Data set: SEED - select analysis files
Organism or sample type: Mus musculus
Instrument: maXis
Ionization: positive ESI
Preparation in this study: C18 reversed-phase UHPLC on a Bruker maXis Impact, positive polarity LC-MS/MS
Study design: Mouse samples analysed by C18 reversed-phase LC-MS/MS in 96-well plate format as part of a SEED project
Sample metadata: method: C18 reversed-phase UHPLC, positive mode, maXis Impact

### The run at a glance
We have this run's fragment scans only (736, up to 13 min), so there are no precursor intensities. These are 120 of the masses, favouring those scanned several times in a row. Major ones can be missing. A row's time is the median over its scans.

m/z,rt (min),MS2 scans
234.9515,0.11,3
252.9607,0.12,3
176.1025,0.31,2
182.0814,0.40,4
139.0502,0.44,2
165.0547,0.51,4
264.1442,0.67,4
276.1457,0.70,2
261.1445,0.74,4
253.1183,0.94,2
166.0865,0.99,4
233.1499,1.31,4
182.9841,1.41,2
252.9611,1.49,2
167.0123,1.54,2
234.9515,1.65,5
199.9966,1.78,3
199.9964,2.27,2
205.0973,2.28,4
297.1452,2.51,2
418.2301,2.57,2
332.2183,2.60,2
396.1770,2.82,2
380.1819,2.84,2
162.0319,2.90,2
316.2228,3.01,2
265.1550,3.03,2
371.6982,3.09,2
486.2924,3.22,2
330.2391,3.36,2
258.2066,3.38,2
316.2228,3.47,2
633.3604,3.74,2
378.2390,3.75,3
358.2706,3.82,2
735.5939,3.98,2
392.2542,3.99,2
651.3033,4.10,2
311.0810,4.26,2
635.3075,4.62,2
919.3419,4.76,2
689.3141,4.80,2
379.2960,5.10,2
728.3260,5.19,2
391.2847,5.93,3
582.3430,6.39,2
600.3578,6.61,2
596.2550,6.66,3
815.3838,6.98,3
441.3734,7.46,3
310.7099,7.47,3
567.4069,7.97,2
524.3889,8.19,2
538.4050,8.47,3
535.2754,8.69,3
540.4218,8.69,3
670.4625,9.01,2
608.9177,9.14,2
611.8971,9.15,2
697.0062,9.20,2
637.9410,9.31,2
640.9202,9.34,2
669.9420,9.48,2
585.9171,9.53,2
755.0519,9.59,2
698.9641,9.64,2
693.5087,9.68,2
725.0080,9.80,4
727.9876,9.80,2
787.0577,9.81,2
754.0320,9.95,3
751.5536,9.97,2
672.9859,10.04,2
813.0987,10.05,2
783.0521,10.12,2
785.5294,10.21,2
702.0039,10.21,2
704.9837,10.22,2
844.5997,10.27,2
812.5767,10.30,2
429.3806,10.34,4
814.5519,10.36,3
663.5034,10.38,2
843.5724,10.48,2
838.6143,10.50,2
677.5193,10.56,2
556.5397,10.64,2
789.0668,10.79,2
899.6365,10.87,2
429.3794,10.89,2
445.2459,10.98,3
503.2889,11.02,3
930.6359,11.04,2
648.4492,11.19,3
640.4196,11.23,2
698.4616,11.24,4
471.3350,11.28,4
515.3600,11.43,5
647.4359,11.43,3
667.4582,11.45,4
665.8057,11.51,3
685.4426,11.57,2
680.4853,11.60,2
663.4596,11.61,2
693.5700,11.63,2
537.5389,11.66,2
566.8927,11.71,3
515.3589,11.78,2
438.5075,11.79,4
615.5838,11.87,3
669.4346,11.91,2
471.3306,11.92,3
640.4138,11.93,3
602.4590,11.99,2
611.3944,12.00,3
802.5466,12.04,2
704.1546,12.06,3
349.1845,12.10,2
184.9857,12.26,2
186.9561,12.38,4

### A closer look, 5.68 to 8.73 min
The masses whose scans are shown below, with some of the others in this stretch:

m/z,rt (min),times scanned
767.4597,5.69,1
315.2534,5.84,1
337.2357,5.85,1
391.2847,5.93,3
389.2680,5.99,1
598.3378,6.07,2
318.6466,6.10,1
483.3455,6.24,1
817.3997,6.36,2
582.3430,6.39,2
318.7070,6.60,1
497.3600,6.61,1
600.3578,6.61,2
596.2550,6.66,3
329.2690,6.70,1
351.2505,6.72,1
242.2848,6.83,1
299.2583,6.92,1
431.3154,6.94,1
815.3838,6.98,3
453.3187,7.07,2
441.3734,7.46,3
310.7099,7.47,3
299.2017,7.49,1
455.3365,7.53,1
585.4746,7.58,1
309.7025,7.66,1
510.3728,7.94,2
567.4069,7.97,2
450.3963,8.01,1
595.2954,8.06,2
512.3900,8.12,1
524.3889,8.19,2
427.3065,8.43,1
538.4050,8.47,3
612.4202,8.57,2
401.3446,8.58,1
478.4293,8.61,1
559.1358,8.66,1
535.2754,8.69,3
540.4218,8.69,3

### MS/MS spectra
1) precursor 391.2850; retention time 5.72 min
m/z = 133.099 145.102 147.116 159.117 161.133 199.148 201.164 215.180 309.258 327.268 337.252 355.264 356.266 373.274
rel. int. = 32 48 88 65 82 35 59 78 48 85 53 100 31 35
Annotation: C24H38O4, seen as [M+H]+. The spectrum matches 12-Ketolithocholic acid, CC(CCC(=O)O)C1CCC2C3CCC4CC(O)CCC4(C)C3CC(=O)C12C (MSI level 2). A positional isomer or stereoisomer could give the same spectrum.
Peaks: 145.102 C11H13+; 147.116 C11H15+; 159.117 C12H15+; 161.133 C12H17+; 199.148 C15H19+; 201.164 C15H21+; 215.180 C16H23+; 309.258 C23H33+; 327.268 C23H35O+ loss of CH2O2 + H2O; 337.252 C24H33O+ loss of 3 H2O; 355.264 C24H35O2+ loss of 2 H2O; 373.274 C24H37O3+ loss of H2O

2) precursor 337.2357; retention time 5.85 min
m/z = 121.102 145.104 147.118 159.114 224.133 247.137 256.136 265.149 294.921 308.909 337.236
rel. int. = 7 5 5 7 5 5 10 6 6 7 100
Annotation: Ion formula probably C18H34NaO4+. A better scan would help confirm this.

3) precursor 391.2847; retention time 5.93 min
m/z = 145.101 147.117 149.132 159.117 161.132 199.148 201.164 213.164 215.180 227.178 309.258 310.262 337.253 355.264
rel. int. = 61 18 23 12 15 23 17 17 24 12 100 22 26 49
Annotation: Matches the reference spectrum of 12-Ketolithocholic acid. Formula C24H38O4, ion [M+H]+, structure CC(CCC(=O)O)C1CCC2C3CCC4CC(O)CCC4(C)C3CC(=O)C12C.
Peaks: 145.101 C11H13+; 147.117 C11H15+; 149.132 C11H17+; 159.117 C12H15+; 161.132 C12H17+; 199.148 C15H19+; 201.164 C15H21+; 213.164 C16H21+; 215.180 C16H23+; 309.258 C23H33+; 337.253 C24H33O+ loss of 3 H2O; 355.264 C24H35O2+ loss of 2 H2O

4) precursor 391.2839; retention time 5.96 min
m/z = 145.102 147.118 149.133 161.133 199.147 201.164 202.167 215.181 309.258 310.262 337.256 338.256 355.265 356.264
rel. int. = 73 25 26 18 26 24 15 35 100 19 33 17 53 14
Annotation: Neutral formula C24H38O4 ([M+H]+); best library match 12-Ketolithocholic acid, SMILES CC(CCC(=O)O)C1CCC2C3CCC4CC(O)CCC4(C)C3CC(=O)C12C. A positional isomer or stereoisomer could give the same spectrum. (Lipids and lipid-like molecules > Steroids and steroid derivatives).
Peaks: 145.102 C11H13+; 147.118 C11H15+; 149.133 C11H17+; 161.133 C12H17+; 199.147 C15H19+; 201.164 C15H21+; 309.258 C23H33+

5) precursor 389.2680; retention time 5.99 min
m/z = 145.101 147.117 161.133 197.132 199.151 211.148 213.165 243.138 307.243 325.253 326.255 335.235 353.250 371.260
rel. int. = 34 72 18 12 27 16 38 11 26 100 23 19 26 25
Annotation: [M+H]+ of C24H36O4; best candidate, uncertain: 3,12-Diketocholanic acid, CC(CCC(=O)O)C1CCC2C3CCC4CC(=O)CCC4(C)C3CC(=O)C12C. Class: Steroids and steroid derivatives.
Peaks: 145.101 C11H13+; 147.117 C11H15+; 161.133 C12H17+; 197.132 C15H17+; 211.148 C16H19+; 213.165 C16H21+; 243.138 C16H19O2+; 325.253 C23H33O+ loss of CH2O2 + H2O
Ranked candidates for C24H36O4 [M+H]+: 3,12-Diketocholanic acid, CC(CCC(=O)O)C1CCC2C3CCC4CC(=O)CCC4(C)C3CC(=O)C12C, p=0.69; 7,12-Dioxo-5beta-cholan-24-oic acid, CC(CCC(=O)O)C1CCC2C3C(=O)CC4CCCCC4(C)C3CC(=O)C12C, p=0.03; something else, p=0.28

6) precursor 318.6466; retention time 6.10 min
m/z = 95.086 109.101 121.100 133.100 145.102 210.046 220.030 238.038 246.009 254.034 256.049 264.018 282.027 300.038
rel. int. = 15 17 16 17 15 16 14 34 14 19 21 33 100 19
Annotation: By mass alone: 109.101 C8H13+, 95.086 C7H11+. No confident formula. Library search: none.

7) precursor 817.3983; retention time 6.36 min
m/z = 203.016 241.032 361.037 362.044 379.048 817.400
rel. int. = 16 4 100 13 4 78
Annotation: Likely Betavulgaroside IV, CC1(C)CCC2(C(=O)O)CCC3(C)C(=CCC4C5(C)CCC(OC6OC(C(=O)O)C(O)C(OC(OCC(=O)O)C(O)C(=O)O)C6O)C(C)(C)C5CCC43C)C2C1 or a close isomer (C41H62O15, [M+Na]+).
Peaks: 203.016 C5H8NaO7+; 241.032 C8H10NaO7+; 361.037 C11H14NaO12+; 379.048 C11H16NaO13+; 817.400 precursor

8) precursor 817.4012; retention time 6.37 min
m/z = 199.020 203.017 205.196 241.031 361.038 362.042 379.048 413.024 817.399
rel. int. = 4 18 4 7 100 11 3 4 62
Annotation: Likely Betavulgaroside IV, CC1(C)CCC2(C(=O)O)CCC3(C)C(=CCC4C5(C)CCC(OC6OC(C(=O)O)C(O)C(OC(OCC(=O)O)C(O)C(=O)O)C6O)C(C)(C)C5CCC43C)C2C1 or a close isomer (C41H62O15, [M+Na]+).
Peaks: 203.017 C5H8NaO7+; 361.038 C11H14NaO12+; 817.399 precursor

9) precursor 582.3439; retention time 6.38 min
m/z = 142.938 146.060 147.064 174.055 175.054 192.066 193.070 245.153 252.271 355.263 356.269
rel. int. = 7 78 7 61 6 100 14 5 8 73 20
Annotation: Likely formula C34H47NO7 ([M+H]+, ion C34H48NO7+). A better scan would help confirm this.
Peaks: 146.060 C9H8NO+; 174.055 C10H8NO2+; 192.066 C10H10NO3+; 245.153 C16H21O2+; 355.263 C24H35O2+
Ranked candidates for C34H47NO7 [M+H]+: CC(CCC(=O)O)C1CCC2C3C(O)CC4CC(OC(=O)CC5C(=O)Nc6ccccc65)CCC4(C)C3CC(O)C12C (in silico), p=0.18; something else, p=0.82

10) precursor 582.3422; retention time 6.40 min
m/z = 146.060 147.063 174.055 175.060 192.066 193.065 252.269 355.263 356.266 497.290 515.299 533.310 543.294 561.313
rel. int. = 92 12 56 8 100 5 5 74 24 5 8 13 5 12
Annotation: Likely formula C34H47NO7 ([M+H]+, ion C34H48NO7+). A better scan would help confirm this.
Peaks: 146.060 C9H8NO+; 174.055 C10H8NO2+; 192.066 C10H10NO3+; 193.065 C14H9O+; 252.269 C17H34N+; 355.263 C24H35O2+; 497.290 C30H41O6+ loss of C4H7NO; 515.299 C30H43O7+ loss of C4H5N
Ranked candidates for C34H47NO7 [M+H]+: CC(CCC(=O)O)C1CCC2C3C(O)CC4CC(OC(=O)CC5C(=O)Nc6ccccc65)CCC4(C)C3CC(O)C12C (in silico), p=0.18; something else, p=0.82

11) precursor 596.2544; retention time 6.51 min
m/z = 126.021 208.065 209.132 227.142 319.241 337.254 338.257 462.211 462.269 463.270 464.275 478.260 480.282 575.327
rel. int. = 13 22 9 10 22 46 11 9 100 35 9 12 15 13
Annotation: Tentatively 3-Sulfocholyltaurine, CC(CCC(=O)NCCS(=O)(=O)O)C1CCC2C3C(O)CC4CC(OS(=O)(=O)O)CCC4(C)C3CC(O)C12C or a related isomer (C26H45NO10S2, [M+H]+). Class: Steroids and steroid derivatives.
Peaks: 126.021 C2H8NO3S+; 208.065 C7H14NO4S+; 209.132 C16H17+; 337.254 C24H33O+; 462.269 C22H40NO9+
Ranked candidates for C26H45NO10S2 [M+H]+: 3-Sulfocholyltaurine, CC(CCC(=O)NCCS(=O)(=O)O)C1CCC2C3C(O)CC4CC(OS(=O)(=O)O)CCC4(C)C3CC(O)C12C, p=0.40; CC(CCC(=O)NCCS(=O)(=O)O)C1CCC2C3C(OS(=O)(=O)O)CC4CC(O)CCC4(C)C3CC(O)C12C, p=0.13; CC(CCC(=O)NCCS(=O)(=O)O)C1CCC2C3C(OS(=O)(=O)O)C(O)C4CC(O)CCC4(C)C3CCC12C, p=0.06; something else, p=0.41

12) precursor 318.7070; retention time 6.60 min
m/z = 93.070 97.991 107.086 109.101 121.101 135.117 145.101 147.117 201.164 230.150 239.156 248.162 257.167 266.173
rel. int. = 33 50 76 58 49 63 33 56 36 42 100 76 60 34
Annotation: By mass alone: 109.101 C8H13+, 107.086 C8H11+, 93.070 C7H9+. No confident formula. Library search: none.

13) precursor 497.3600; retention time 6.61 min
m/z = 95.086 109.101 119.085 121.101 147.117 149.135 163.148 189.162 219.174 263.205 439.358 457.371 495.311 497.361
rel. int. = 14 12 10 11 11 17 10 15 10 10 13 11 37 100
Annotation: By mass alone: 163.148 C12H19+, 147.117 C11H15+, 119.085 C9H11+, 109.101 C8H13+, 95.086 C7H11+. No confident formula. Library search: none.

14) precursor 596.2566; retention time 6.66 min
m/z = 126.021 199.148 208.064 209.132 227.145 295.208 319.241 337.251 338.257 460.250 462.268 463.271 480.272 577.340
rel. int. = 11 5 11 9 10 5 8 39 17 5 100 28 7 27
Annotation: Ion formula C26H46NO10S2+; adduct and structure open.

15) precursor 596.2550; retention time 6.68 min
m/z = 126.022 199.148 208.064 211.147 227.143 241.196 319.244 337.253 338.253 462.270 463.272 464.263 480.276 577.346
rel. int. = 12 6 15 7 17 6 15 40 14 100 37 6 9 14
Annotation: Tentatively 3-Sulfocholyltaurine, CC(CCC(=O)NCCS(=O)(=O)O)C1CCC2C3C(O)CC4CC(OS(=O)(=O)O)CCC4(C)C3CC(O)C12C or a related isomer (C26H45NO10S2, [M+H]+).
Peaks: 126.022 C2H8NO3S+; 199.148 C15H19+; 208.064 C7H14NO4S+; 227.143 C16H19O+; 337.253 C24H33O+; 464.263 C25H38NO7+
Ranked candidates for C26H45NO10S2 [M+H]+: 3-Sulfocholyltaurine, CC(CCC(=O)NCCS(=O)(=O)O)C1CCC2C3C(O)CC4CC(OS(=O)(=O)O)CCC4(C)C3CC(O)C12C, p=0.40; CC(CCC(=O)NCCS(=O)(=O)O)C1CCC2C3C(OS(=O)(=O)O)CC4CC(O)CCC4(C)C3CC(O)C12C, p=0.13; CC(CCC(=O)NCCS(=O)(=O)O)C1CCC2C3C(OS(=O)(=O)O)C(O)C4CC(O)CCC4(C)C3CCC12C, p=0.06; something else, p=0.41

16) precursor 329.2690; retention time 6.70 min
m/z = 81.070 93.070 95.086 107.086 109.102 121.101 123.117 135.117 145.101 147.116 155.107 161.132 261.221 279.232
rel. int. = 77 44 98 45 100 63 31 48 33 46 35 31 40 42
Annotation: Tentatively the lipid FA 18:1;O2 methyl ester (C19H36O4, [M+H]+).
Peaks: 81.070 C6H9+; 93.070 C7H9+; 95.086 C7H11+; 107.086 C8H11+; 109.102 C8H13+; 121.101 C9H13+; 123.117 C9H15+; 135.117 C10H15+; 145.101 C11H13+; 147.116 C11H15+; 155.107 C9H15O2+; 161.132 C12H17+; 261.221 C18H29O+; 279.232 C18H31O2+

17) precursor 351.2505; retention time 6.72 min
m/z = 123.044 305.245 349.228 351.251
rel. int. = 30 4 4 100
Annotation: Elutes with scan 16, and together they fit one molecule, C19H36O4, as [M+H]+ there and [M+Na]+ here. Tentatively the lipid FA 18:1;O2 methyl ester (C19H36O4, [M+Na]+). Another ion of the same compound would help confirm this.
Peaks: 123.044 C7H7O2+; 305.245 C18H34NaO2+ loss of CH2O2; 351.251 precursor

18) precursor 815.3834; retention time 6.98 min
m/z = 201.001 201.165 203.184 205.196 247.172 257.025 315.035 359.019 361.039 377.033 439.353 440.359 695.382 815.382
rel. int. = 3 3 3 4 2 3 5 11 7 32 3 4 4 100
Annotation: Tentatively Betavulgaroside II, CC1(C)CCC2(C(=O)O)CCC3(C)C(=CCC4C5(C)CCC(OC6OC(C(=O)O)C7OC(O)(C(=O)O)C(OCC(=O)O)OC7C6O)C(C)(C)C5CCC43C)C2C1 or a related isomer (C41H60O15, [M+Na]+).
Peaks: 201.001 C5H6NaO7+; 205.196 C15H25+; 315.035 C12H11O10+; 361.039 C11H14NaO12+; 377.033 C11H14NaO13+; 695.382 C40H55O10+; 815.382 precursor

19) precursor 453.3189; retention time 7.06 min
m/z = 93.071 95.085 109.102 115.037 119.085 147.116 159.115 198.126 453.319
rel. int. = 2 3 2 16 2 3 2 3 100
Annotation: Ion formula probably C24H46NaO6+.
Peaks: 93.071 C7H9+; 109.102 C8H13+; 115.037 C3H8NaO3+; 119.085 C9H11+; 147.116 C11H15+; 453.319 precursor
Ranked candidates for C24H46O6 [M+Na]+: 3-(2,3-dihydroxypropoxy)-1,2-dihydroxyhenicos-12-en-4-one, CCCCCCCCC=CCCCCCCCC(=O)C(OCC(O)CO)C(O)CO, p=0.16; something else, p=0.84

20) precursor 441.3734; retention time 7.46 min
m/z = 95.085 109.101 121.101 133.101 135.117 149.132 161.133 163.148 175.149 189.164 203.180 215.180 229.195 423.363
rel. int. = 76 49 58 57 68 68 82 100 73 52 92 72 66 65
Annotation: [M+H]+ of Soyaspongenol C (C30H48O2); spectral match. CC1(C)C=CC2(C)CCC3(C)C(=CCC4C5(C)CCC(O)C(C)(CO)C5CCC43C)C2C1.
Peaks: 95.085 C7H11+; 109.101 C8H13+; 121.101 C9H13+; 133.101 C10H13+; 135.117 C10H15+; 149.132 C11H17+; 161.133 C12H17+; 163.148 C12H19+; 175.149 C13H19+; 189.164 C14H21+; 203.180 C15H23+; 215.180 C16H23+; 229.195 C17H25+; 423.363 C30H47O+ loss of H2O

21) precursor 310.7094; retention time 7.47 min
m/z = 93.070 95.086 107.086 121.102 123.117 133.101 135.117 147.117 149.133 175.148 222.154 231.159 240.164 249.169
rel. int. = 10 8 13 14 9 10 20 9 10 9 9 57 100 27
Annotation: By mass alone: 107.086 C8H11+, 95.086 C7H11+, 93.070 C7H9+. No confident formula. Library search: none.

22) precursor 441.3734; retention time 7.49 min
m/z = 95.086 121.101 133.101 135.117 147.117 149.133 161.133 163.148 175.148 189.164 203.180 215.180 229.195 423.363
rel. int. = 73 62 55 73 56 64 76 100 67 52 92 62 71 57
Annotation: Putatively Soyaspongenol C (C30H48O2, [M+H]+): CC1(CO)C(O)CCC2(C)C1CCC1(C)C2CC=C2C3CC(C)(C)C=CC3(C)CCC21C.
Peaks: 95.086 C7H11+; 121.101 C9H13+; 133.101 C10H13+; 135.117 C10H15+; 147.117 C11H15+; 149.133 C11H17+; 161.133 C12H17+; 163.148 C12H19+; 175.148 C13H19+; 189.164 C14H21+; 203.180 C15H23+; 215.180 C16H23+; 229.195 C17H25+; 423.363 C30H47O+ loss of H2O

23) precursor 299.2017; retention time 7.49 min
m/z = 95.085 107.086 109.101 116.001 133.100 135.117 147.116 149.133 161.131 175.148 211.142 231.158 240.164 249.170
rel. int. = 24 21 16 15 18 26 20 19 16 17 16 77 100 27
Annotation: By mass alone: 149.133 C11H17+, 135.117 C10H15+, 109.101 C8H13+, 107.086 C8H11+, 95.085 C7H11+. No confident formula. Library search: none.

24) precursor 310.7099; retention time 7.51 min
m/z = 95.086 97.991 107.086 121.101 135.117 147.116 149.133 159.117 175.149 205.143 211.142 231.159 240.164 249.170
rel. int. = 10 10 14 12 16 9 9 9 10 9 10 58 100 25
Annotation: By mass alone: 107.086 C8H11+, 95.086 C7H11+. No confident formula. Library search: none.

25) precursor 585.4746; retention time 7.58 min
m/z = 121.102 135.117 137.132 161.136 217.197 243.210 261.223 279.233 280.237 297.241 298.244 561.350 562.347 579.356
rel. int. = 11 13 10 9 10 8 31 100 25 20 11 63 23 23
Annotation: Ion formula probably C34H65O7+. A better scan would help confirm this.

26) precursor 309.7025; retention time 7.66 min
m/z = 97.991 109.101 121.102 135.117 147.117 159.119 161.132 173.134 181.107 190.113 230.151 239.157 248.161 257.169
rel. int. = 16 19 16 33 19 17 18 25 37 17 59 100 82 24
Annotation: By mass alone: 109.101 C8H13+. No confident formula. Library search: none.

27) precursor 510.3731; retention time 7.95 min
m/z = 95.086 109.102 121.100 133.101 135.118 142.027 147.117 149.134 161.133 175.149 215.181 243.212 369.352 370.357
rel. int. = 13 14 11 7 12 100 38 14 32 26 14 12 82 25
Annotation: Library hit: CC(C)CCCC(C)C1CCC2C3CC=C4CC(OP(=O)(O)OCCN)CCC4(C)C3CCC12C; C29H52NO4P; [M+H]+.
Peaks: 95.086 C7H11+; 109.102 C8H13+; 133.101 C10H13+; 142.027 C2H9NO4P+; 147.117 C11H15+; 161.133 C12H17+; 175.149 C13H19+; 369.352 C27H45+

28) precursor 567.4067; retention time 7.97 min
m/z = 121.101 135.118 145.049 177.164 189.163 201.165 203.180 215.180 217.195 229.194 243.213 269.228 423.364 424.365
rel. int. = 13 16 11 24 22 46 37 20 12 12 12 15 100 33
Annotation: Ion formula probably C36H55O5+.

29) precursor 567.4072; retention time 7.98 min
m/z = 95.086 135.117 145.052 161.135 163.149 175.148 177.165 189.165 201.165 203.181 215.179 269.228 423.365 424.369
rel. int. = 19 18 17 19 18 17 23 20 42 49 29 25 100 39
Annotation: By mass alone: 135.117 C10H15+, 95.086 C7H11+. No confident formula. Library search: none.

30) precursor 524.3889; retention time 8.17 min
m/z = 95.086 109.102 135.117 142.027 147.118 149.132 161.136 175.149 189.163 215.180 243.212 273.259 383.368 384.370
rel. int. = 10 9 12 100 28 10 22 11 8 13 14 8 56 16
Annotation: Likely formula C30H54NO4P ([M+H]+, ion C30H55NO4P+).
Peaks: 95.086 C7H11+; 135.117 C10H15+; 142.027 C2H9NO4P+; 147.118 C11H15+; 149.132 C11H17+; 175.149 C13H19+; 189.163 C14H21+; 215.180 C16H23+; 273.259 C20H33+; 383.368 C28H47+
Ranked candidates for C30H54NO4P [M+H]+: CC(C)C(C)CCC(C)C1CCC2C3CC=C4CC(OP(=O)(O)OCCN)CCC4(C)C3CCC12C (in silico), p=0.15; something else, p=0.85

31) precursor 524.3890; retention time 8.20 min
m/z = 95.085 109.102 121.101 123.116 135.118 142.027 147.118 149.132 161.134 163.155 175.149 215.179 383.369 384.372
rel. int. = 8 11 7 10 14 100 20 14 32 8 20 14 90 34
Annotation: Likely formula C30H54NO4P ([M+H]+, ion C30H55NO4P+). Class: Steroids and steroid derivatives.
Peaks: 95.085 C7H11+; 109.102 C8H13+; 121.101 C9H13+; 135.118 C10H15+; 142.027 C2H9NO4P+; 147.118 C11H15+; 149.132 C11H17+; 215.179 C16H23+
Ranked candidates for C30H54NO4P [M+H]+: CC(C)C(C)CCC(C)C1CCC2C3CC=C4CC(OP(=O)(O)OCCN)CCC4(C)C3CCC12C (in silico), p=0.15; something else, p=0.85

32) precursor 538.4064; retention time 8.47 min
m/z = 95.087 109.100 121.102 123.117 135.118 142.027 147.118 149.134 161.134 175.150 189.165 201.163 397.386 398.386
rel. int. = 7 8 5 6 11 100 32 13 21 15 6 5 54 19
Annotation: Neutral losses: C2H8NO4P to 397.386. By mass alone: 123.117 C9H15+, 121.102 C9H13+. No confident formula. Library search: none.

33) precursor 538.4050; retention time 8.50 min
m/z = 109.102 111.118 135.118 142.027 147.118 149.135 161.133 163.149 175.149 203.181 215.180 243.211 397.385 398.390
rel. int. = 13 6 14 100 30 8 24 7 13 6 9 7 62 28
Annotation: Likely CCC(CCC(C)C1CCC2C3CC=C4CC(OP(=O)(O)OCCN)CCC4(C)C3CCC12C)C(C)C (C31H56NO4P, [M+H]+). Class: Steroids and steroid derivatives.
Peaks: 135.118 C10H15+; 142.027 C2H9NO4P+; 161.133 C12H17+; 163.149 C12H19+; 175.149 C13H19+; 215.180 C16H23+; 243.211 C18H27+
Ranked candidates for C31H56NO4P [M+H]+: CCC(CCC(C)C1CCC2C3CC=C4CC(OP(=O)(O)OCCN)CCC4(C)C3CCC12C)C(C)C, p=0.74; something else, p=0.26

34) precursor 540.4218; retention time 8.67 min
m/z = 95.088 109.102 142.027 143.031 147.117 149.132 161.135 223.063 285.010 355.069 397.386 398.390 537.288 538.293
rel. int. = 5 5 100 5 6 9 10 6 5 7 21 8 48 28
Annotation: By mass alone: 149.132 C11H17+, 147.117 C11H15+. No confident formula. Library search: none.

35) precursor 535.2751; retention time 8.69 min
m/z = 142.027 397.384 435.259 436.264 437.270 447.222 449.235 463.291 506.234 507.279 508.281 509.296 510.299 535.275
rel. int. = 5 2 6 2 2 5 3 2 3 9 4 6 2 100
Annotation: Neutral losses: CO to 507.279. No confident formula. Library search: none.

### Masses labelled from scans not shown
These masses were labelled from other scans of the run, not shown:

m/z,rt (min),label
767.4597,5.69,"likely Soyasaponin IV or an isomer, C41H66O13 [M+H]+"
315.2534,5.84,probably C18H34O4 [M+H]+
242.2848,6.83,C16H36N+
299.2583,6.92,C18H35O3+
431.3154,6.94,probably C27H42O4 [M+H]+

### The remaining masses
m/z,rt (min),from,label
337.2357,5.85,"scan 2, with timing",probably [M+Na]+ of the molecule that gives 315.2534 (C18H34O4)
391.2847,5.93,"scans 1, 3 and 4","putatively 12-Ketolithocholic acid, C24H38O4 [M+H]+"
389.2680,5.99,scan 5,"tentatively 3,12-Diketocholanic acid, C24H36O4 [M+H]+"
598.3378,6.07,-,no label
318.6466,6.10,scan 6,no label
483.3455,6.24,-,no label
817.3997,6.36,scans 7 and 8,"likely Betavulgaroside IV or an isomer, C41H62O15 [M+Na]+"
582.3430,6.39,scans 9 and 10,probably C34H47NO7 [M+H]+
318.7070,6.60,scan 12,no label
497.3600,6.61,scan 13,no label
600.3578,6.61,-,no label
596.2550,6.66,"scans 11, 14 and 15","tentatively 3-Sulfocholyltaurine or an isomer, C26H45NO10S2 [M+H]+"
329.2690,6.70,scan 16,"tentatively FA 18:1;O2 methyl ester, C19H36O4 [M+H]+"
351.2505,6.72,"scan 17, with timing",probably [M+Na]+ of the molecule that gives 329.2690 (tentatively FA 18:1;O2 methyl ester)
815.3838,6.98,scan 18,"tentatively Betavulgaroside II or an isomer, C41H60O15 [M+Na]+"
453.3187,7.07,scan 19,tentatively C24H46NaO6+
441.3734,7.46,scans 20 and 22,"putatively Soyaspongenol C, C30H48O2 [M+H]+"
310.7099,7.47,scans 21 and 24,no label
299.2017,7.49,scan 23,no label
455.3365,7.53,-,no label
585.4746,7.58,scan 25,tentatively C34H65O7+
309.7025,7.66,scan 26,no label
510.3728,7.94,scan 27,"putatively CC(C)CCCC(C)C1CCC2C3CC=C4CC(OP(=O)(O)OCCN)CCC4(C)C3CCC12C, C29H52NO4P [M+H]+"
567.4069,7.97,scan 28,tentatively C36H55O5+
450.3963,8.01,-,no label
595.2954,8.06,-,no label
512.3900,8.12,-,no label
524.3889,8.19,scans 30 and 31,probably C30H54NO4P [M+H]+
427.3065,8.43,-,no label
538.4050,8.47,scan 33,"likely CCC(CCC(C)C1CCC2C3CC=C4CC(OP(=O)(O)OCCN)CCC4(C)C3CCC12C)C(C)C, C31H56NO4P [M+H]+"
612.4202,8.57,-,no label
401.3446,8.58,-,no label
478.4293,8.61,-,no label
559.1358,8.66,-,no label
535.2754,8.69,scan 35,no label
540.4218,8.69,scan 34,no label

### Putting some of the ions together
- At 5.84 min, 2 masses probably come from one molecule, C18H34O4: 315.2534 [M+H]+ and 337.2357 [M+Na]+.
- At 6.70 min, 2 masses probably come from one molecule, tentatively FA 18:1;O2 methyl ester (C19H36O4): 329.2690 [M+H]+ and 351.2505 [M+Na]+.